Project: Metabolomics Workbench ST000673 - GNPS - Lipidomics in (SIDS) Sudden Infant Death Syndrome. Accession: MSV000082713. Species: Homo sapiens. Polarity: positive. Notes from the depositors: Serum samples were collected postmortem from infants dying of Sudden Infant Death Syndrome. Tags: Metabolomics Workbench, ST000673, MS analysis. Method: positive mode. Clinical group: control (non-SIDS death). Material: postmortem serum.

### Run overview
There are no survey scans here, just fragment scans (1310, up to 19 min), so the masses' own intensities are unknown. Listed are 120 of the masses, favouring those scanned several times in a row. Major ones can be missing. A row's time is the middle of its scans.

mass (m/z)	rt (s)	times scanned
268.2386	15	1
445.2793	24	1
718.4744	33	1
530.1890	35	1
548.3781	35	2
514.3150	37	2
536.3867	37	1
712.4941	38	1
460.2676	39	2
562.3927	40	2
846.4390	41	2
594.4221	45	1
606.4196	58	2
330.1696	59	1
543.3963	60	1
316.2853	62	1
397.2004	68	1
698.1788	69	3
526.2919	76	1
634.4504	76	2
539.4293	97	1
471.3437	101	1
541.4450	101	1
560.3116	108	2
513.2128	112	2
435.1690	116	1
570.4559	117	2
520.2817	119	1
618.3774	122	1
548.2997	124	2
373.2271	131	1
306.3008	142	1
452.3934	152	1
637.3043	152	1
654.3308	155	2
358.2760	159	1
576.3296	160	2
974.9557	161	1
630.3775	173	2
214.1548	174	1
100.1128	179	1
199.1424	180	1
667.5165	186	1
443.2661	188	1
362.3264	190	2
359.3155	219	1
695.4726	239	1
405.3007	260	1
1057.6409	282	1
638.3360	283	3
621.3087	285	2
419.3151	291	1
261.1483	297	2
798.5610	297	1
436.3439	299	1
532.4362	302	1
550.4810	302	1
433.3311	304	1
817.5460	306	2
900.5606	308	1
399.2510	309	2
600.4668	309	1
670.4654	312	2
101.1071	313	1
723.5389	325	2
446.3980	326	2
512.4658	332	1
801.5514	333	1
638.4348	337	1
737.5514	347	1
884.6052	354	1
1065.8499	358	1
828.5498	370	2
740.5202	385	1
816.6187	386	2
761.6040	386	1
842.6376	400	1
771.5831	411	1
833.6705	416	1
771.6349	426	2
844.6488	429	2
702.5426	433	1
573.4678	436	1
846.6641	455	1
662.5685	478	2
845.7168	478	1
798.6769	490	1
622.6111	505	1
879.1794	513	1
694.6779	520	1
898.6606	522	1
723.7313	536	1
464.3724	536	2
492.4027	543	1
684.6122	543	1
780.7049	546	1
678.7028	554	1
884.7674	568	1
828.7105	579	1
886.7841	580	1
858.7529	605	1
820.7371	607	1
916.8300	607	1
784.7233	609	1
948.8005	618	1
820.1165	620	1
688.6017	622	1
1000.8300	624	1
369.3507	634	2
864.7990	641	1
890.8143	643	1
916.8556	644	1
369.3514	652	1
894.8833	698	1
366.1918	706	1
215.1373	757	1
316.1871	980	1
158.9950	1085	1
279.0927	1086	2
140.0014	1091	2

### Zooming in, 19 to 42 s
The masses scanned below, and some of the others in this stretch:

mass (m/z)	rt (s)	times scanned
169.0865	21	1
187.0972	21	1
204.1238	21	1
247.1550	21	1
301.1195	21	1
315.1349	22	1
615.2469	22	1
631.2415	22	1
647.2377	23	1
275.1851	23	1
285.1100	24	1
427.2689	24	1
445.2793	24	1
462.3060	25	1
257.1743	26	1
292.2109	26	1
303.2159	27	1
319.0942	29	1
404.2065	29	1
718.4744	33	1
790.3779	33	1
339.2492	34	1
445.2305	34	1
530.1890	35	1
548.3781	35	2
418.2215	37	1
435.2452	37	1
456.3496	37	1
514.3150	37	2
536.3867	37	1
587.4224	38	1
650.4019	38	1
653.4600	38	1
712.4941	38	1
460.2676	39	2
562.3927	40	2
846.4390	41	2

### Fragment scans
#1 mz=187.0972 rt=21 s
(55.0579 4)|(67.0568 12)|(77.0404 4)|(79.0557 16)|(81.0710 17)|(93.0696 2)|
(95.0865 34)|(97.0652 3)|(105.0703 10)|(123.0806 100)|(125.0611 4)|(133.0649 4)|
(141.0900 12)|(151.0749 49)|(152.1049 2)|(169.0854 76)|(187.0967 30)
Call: C9H15O4+; most likely C9H14O4 as [M+H]+. No structure assigned. Confidence 0.96.
Peaks: 81.0710 C6H9+; 95.0865 C7H11+ (loss of C2H4O4); 105.0703 C8H9+; 123.0806 C8H11O+ (loss of CH2O2 + H2O); 151.0749 C9H11O2+ (loss of 2 H2O); 169.0854 C9H13O3+ (loss of H2O); 187.0967 C9H15O4+ precursor
Structure candidates for C9H14O4 [M+H]+, most likely first: 3-(7-oxooxepan-2-yl)propanoic acid, O=C(O)CCC1CCCCC(=O)O1: 0.06; none of these: 0.94

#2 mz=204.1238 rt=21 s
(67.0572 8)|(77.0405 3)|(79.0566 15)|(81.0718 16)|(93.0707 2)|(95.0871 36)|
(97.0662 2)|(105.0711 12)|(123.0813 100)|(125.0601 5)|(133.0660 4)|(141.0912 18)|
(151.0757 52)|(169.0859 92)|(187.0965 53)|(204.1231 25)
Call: Appears at about the same time as scan 1, and the two masses fit one molecule, C9H14O4, as [M+H]+ there and [M+NH4]+ here. The ion is then C9H18NO4+.
Peaks: 123.0813 C8H11O+; 125.0601 C7H9O2+; 141.0912 C8H13O2+ (loss of CH5NO2); 151.0757 C9H11O2+ (loss of 2 H2O + NH3); 169.0859 C9H13O3+ (loss of H2O + NH3); 187.0965 C9H15O4+ (loss of NH3); 204.1231 C9H18NO4+ precursor

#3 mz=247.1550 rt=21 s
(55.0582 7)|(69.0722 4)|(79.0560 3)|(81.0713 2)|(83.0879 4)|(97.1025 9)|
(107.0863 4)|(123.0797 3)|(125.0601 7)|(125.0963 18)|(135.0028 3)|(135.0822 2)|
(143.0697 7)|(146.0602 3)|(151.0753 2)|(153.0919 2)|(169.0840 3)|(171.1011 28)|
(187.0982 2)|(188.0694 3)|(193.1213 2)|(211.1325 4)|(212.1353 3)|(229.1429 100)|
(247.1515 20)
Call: C12H23O5+; most likely C12H22O5 as [M+H]+. No structure assigned. Confidence 0.94. Likely class: Hydroxy acids and derivatives.
Peaks: 107.0863 C8H11+; 125.0601 C7H9O2+; 125.0963 C8H13O+; 143.0697 C7H11O3+; 171.1011 C9H15O3+ (loss of C3H8O2); 211.1325 C12H19O3+ (loss of 2 H2O); 229.1429 C12H21O4+ (loss of H2O); 247.1515 C12H23O5+ precursor
Structure candidates for C12H22O5 [M+H]+, most likely first: 9-(3-hydroxypropoxy)-9-oxononanoic acid, O=C(O)CCCCCCCC(=O)OCCCO: 0.49; 9-(2-hydroxypropoxy)-9-oxononanoic acid, CC(O)COC(=O)CCCCCCCC(=O)O: 0.15; 9-(1-hydroxypropan-2-yloxy)-9-oxononanoic acid, CC(CO)OC(=O)CCCCCCCC(=O)O: 0.04; none of these: 0.32

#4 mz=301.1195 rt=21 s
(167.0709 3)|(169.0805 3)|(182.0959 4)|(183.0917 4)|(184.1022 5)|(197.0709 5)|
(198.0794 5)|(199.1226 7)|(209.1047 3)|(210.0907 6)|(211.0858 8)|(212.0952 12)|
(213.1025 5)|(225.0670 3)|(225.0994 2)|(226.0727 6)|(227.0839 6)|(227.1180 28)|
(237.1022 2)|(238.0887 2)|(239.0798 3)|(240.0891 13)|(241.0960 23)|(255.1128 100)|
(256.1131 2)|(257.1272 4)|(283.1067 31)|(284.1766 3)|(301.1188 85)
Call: C16H17N2O4+; most likely C16H16N2O4 as [M+H]+. No structure assigned. Confidence 0.91.
Peaks: 197.0709 C12H9N2O+; 199.1226 C13H15N2+; 210.0907 C14H12NO+ (loss of C2H5NO3); 211.0858 C13H11N2O+ (loss of C3H6O3); 212.0952 C13H12N2O+•; 213.1025 C13H13N2O+ (loss of C3H4O3); 227.1180 C14H15N2O+ (loss of C2H2O3); 240.0891 C14H12N2O2+•; 241.0960 C14H13N2O2+ (loss of C2H4O2); 255.1128 C15H15N2O2+ (loss of CH2O2); 283.1067 C16H15N2O3+ (loss of H2O); 301.1188 C16H17N2O4+ precursor

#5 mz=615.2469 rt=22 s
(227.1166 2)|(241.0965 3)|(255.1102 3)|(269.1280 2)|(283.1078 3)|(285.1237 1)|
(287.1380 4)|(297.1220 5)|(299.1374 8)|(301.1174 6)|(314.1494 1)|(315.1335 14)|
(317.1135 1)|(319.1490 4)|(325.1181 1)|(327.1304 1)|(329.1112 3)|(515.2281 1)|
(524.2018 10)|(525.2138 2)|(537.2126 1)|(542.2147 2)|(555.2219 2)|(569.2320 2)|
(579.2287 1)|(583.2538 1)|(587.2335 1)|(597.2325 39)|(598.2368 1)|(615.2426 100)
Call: C33H35N4O8+; most likely C33H34N4O8 as [M+H]+. No structure assigned. Confidence 0.94. Likely class: Tetrapyrroles and derivatives.
Peaks: 241.0965 C14H13N2O2+; 269.1280 C16H17N2O2+; 283.1078 C16H15N2O3+; 287.1380 C16H19N2O3+; 297.1220 C17H17N2O3+; 299.1374 C17H19N2O3+; 301.1174 C16H17N2O4+; 315.1335 C17H19N2O4+; 524.2018 C27H30N3O8+ (loss of C6H5N); 525.2138 C30H29N4O5+ (loss of C3H6O3); 555.2219 C31H31N4O6+ (loss of C2H4O2); 597.2325 C33H33N4O7+ (loss of H2O); 615.2426 C33H35N4O8+ precursor

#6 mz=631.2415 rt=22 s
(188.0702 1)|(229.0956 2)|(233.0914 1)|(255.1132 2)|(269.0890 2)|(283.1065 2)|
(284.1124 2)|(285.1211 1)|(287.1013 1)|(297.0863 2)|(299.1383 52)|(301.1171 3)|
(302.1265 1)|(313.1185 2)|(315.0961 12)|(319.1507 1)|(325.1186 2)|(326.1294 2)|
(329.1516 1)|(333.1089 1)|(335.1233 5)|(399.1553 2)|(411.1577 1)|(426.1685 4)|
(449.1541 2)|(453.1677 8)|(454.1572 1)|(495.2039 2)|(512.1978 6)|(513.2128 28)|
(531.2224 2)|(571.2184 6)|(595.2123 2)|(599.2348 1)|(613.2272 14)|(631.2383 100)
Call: C33H35N4O9+; most likely C33H34N4O9 as [M+H]+. No structure assigned. Confidence 0.90. Likely class: Tetrapyrroles and derivatives.
Peaks: 269.0890 C10H13N4O5+; 299.1383 C17H19N2O3+; 301.1171 C16H17N2O4+; 313.1185 C17H17N2O4+; 315.0961 C16H15N2O5+; 335.1233 C16H19N2O6+; 512.1978 C30H28N2O6+•; 571.2184 C31H31N4O7+ (loss of C2H4O2); 613.2272 C33H33N4O8+ (loss of H2O); 631.2383 C33H35N4O9+ precursor
Structure candidates for C33H34N4O9 [M+H]+, most likely first: Cc1c(C=C2NC(=O)C(C3CO3)=C2C(=O)O)[nH]c(CC2=C(CCC(=O)O)C3(C)CC=C4C(=CC3=N2)NC(=O)C4C)c1CCC(=O)O (in silico): 0.11; CC(=O)C1=C(C)C(=O)NC1=Cc1[nH]c(C=C2N=C(C=C3NC(=O)C(CC(=O)O)=C3C)C(C)=C2CCC(=O)O)c(CCC(=O)O)c1C (in silico): 0.03; none of these: 0.86

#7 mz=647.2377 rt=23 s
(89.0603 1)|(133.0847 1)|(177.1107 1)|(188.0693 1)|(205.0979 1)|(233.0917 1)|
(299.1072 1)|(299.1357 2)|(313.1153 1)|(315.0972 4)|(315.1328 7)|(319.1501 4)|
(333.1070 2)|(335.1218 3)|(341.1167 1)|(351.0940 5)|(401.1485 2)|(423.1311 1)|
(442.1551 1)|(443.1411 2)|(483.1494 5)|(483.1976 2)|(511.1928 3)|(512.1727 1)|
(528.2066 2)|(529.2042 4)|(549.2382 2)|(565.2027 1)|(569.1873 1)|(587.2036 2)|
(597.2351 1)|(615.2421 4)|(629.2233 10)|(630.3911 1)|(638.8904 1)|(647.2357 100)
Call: By mass alone: 89.0603 C4H9O2+. Candidate ion formulas, none certain: C36H36N2NaO8+ 0.31.

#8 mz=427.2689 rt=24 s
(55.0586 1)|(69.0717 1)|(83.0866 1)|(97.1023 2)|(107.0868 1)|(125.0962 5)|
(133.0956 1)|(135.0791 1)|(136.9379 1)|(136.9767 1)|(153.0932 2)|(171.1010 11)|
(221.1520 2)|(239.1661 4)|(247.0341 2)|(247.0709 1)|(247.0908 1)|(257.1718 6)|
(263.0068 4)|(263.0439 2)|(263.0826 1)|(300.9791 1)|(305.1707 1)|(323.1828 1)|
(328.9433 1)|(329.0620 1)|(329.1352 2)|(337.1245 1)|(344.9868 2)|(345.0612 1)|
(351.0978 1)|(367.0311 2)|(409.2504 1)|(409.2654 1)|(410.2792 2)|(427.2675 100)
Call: Composition C23H39O7+; not identified further. Another ion of the same compound would help confirm this.

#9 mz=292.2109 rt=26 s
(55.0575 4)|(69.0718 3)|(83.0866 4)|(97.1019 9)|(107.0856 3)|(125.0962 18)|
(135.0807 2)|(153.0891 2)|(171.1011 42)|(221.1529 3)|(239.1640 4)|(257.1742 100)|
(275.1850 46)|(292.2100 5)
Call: Composition C14H30NO5+; not identified further. Confidence 0.99.
Peaks: 97.1019 C7H13+; 125.0962 C8H13O+; 257.1742 C14H25O4+ (loss of H2O + NH3); 275.1850 C14H27O5+ (loss of NH3); 292.2100 C14H30NO5+ precursor

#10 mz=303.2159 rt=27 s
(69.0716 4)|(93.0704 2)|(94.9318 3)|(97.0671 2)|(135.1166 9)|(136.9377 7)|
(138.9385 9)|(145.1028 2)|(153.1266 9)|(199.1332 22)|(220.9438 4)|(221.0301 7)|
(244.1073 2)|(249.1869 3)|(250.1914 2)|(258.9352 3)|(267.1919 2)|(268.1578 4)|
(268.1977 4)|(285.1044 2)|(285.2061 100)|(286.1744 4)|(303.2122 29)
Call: C16H31O5+; most likely C16H30O5 as [M+H]+. No structure assigned. Confidence 0.98.
Peaks: 135.1166 C10H15+; 153.1266 C10H17O+; 199.1332 C11H19O3+; 285.2061 C16H29O4+ (loss of H2O)

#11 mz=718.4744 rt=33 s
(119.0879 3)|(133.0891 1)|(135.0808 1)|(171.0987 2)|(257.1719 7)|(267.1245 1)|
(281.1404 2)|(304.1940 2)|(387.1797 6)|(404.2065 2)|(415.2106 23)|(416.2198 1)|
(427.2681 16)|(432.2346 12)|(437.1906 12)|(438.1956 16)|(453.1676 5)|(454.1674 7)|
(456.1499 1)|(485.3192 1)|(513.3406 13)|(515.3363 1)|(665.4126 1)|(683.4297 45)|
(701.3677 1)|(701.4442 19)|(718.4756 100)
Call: Not annotated.

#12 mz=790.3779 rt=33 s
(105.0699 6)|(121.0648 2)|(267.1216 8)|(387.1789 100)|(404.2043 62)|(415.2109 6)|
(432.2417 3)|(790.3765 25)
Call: Tentative composition C44H56NO12+. Another ion of the same compound would help confirm this. Confidence 0.59.
Peaks: 105.0699 C8H9+; 267.1216 C14H19O5+; 387.1789 C22H27O6+; 415.2109 C24H31O6+; 790.3765 C44H56NO12+ precursor

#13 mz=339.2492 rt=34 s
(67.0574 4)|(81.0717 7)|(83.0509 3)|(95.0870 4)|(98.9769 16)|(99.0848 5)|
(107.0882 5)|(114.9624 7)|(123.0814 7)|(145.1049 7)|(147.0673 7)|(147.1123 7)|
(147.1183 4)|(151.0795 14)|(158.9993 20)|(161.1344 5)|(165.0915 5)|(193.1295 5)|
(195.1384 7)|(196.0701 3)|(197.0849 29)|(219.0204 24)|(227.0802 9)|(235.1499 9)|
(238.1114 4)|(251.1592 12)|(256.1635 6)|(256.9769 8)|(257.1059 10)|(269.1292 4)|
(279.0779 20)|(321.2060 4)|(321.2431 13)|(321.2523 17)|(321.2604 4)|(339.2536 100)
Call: By mass alone: 147.1123 C6H15N2O2+, 123.0814 C8H11O+.

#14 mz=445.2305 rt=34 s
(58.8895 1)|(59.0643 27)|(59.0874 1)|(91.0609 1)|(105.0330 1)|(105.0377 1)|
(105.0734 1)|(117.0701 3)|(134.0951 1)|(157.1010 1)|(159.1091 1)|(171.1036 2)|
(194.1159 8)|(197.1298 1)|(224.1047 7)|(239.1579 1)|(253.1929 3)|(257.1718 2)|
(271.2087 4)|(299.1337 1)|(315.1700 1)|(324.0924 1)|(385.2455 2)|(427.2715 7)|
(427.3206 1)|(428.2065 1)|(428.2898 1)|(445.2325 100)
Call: Tentative composition C24H33N2O6+. Another ion of the same compound would help confirm this.

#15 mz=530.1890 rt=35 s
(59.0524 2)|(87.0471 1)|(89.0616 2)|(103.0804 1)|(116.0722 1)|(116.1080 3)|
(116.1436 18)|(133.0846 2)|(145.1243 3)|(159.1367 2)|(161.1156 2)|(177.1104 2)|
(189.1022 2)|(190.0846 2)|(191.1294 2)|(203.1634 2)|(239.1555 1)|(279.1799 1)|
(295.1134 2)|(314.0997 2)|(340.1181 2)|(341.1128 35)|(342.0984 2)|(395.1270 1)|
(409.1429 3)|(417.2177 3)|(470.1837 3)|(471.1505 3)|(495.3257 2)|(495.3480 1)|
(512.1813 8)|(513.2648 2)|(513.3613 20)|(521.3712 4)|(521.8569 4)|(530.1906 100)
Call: Losses from the precursor: H2O to 512.1813. By mass alone: 116.1436 C7H18N+, 116.1080 C6H14NO+.

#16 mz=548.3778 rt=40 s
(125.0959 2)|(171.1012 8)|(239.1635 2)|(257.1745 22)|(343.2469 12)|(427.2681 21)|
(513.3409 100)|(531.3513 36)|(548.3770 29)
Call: C28H54NO9+; most likely C28H50O9 as [M+NH4]+. No structure assigned. Confidence 0.83.
Peaks: 171.1012 C9H15O3+; 257.1745 C14H25O4+; 343.2469 C19H35O5+; 513.3409 C28H49O8+ (loss of H2O + NH3); 531.3513 C28H51O9+ (loss of NH3); 548.3770 C28H54NO9+ precursor

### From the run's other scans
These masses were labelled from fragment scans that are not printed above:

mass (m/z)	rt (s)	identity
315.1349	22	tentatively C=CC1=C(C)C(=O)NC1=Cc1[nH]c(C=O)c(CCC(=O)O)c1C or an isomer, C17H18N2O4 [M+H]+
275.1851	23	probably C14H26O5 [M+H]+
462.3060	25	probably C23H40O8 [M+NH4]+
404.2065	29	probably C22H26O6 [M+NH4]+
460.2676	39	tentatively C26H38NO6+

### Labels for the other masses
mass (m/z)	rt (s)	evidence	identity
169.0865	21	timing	probably [M+H-H2O]+ of the molecule that gives 187.0972 (C9H14O4)
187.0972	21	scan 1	probably C9H14O4 [M+H]+
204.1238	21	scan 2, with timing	probably [M+NH4]+ of the molecule that gives 187.0972 (C9H14O4)
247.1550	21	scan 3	probably C12H22O5 [M+H]+
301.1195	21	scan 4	probably C16H16N2O4 [M+H]+
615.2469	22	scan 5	probably C33H34N4O8 [M+H]+
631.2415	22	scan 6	probably C33H34N4O9 [M+H]+
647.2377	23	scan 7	unknown
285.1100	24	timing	probably [M+K]+ of the molecule that gives 247.1550 (C12H22O5)
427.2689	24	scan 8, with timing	probably [M+H-H2O]+ of the molecule that gives 462.3060 (C23H40O8)
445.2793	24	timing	probably [M+H]+ of the molecule that gives 462.3060 (C23H40O8)
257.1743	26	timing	probably [M+H-H2O]+ of the molecule that gives 275.1851 (C14H26O5)
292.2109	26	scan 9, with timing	probably [M+NH4]+ of the molecule that gives 275.1851 (C14H26O5)
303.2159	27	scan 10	probably C16H30O5 [M+H]+
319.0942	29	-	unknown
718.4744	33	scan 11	unknown
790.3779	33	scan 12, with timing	probably [2M+NH4]+ of the molecule that gives 404.2065 (C22H26O6)
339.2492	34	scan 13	unknown
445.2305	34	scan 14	tentatively C24H33N2O6+
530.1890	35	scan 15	unknown
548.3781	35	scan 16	probably C28H50O9 [M+NH4]+
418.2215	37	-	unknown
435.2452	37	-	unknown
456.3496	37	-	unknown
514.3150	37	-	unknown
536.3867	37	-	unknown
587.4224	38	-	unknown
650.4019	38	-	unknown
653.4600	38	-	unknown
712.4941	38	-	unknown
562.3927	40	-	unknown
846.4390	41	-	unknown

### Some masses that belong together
- At 21 s, 3 masses probably come from one molecule, C9H14O4: 187.0972 [M+H]+, 204.1238 [M+NH4]+ and 169.0865 [M+H-H2O]+.
- At 21 s, 2 masses probably come from one molecule, C12H22O5: 247.1550 [M+H]+ and 285.1100 [M+K]+.
- At 23 s, 3 masses probably come from one molecule, C14H26O5: 275.1851 [M+H]+, 292.2109 [M+NH4]+ and 257.1743 [M+H-H2O]+.
- At 25 s, 3 masses probably come from one molecule, C23H40O8: 462.3060 [M+NH4]+, 445.2793 [M+H]+ and 427.2689 [M+H-H2O]+.
- At 29 s, 2 masses probably come from one molecule, C22H26O6: 404.2065 [M+NH4]+ and 790.3779 [2M+NH4]+.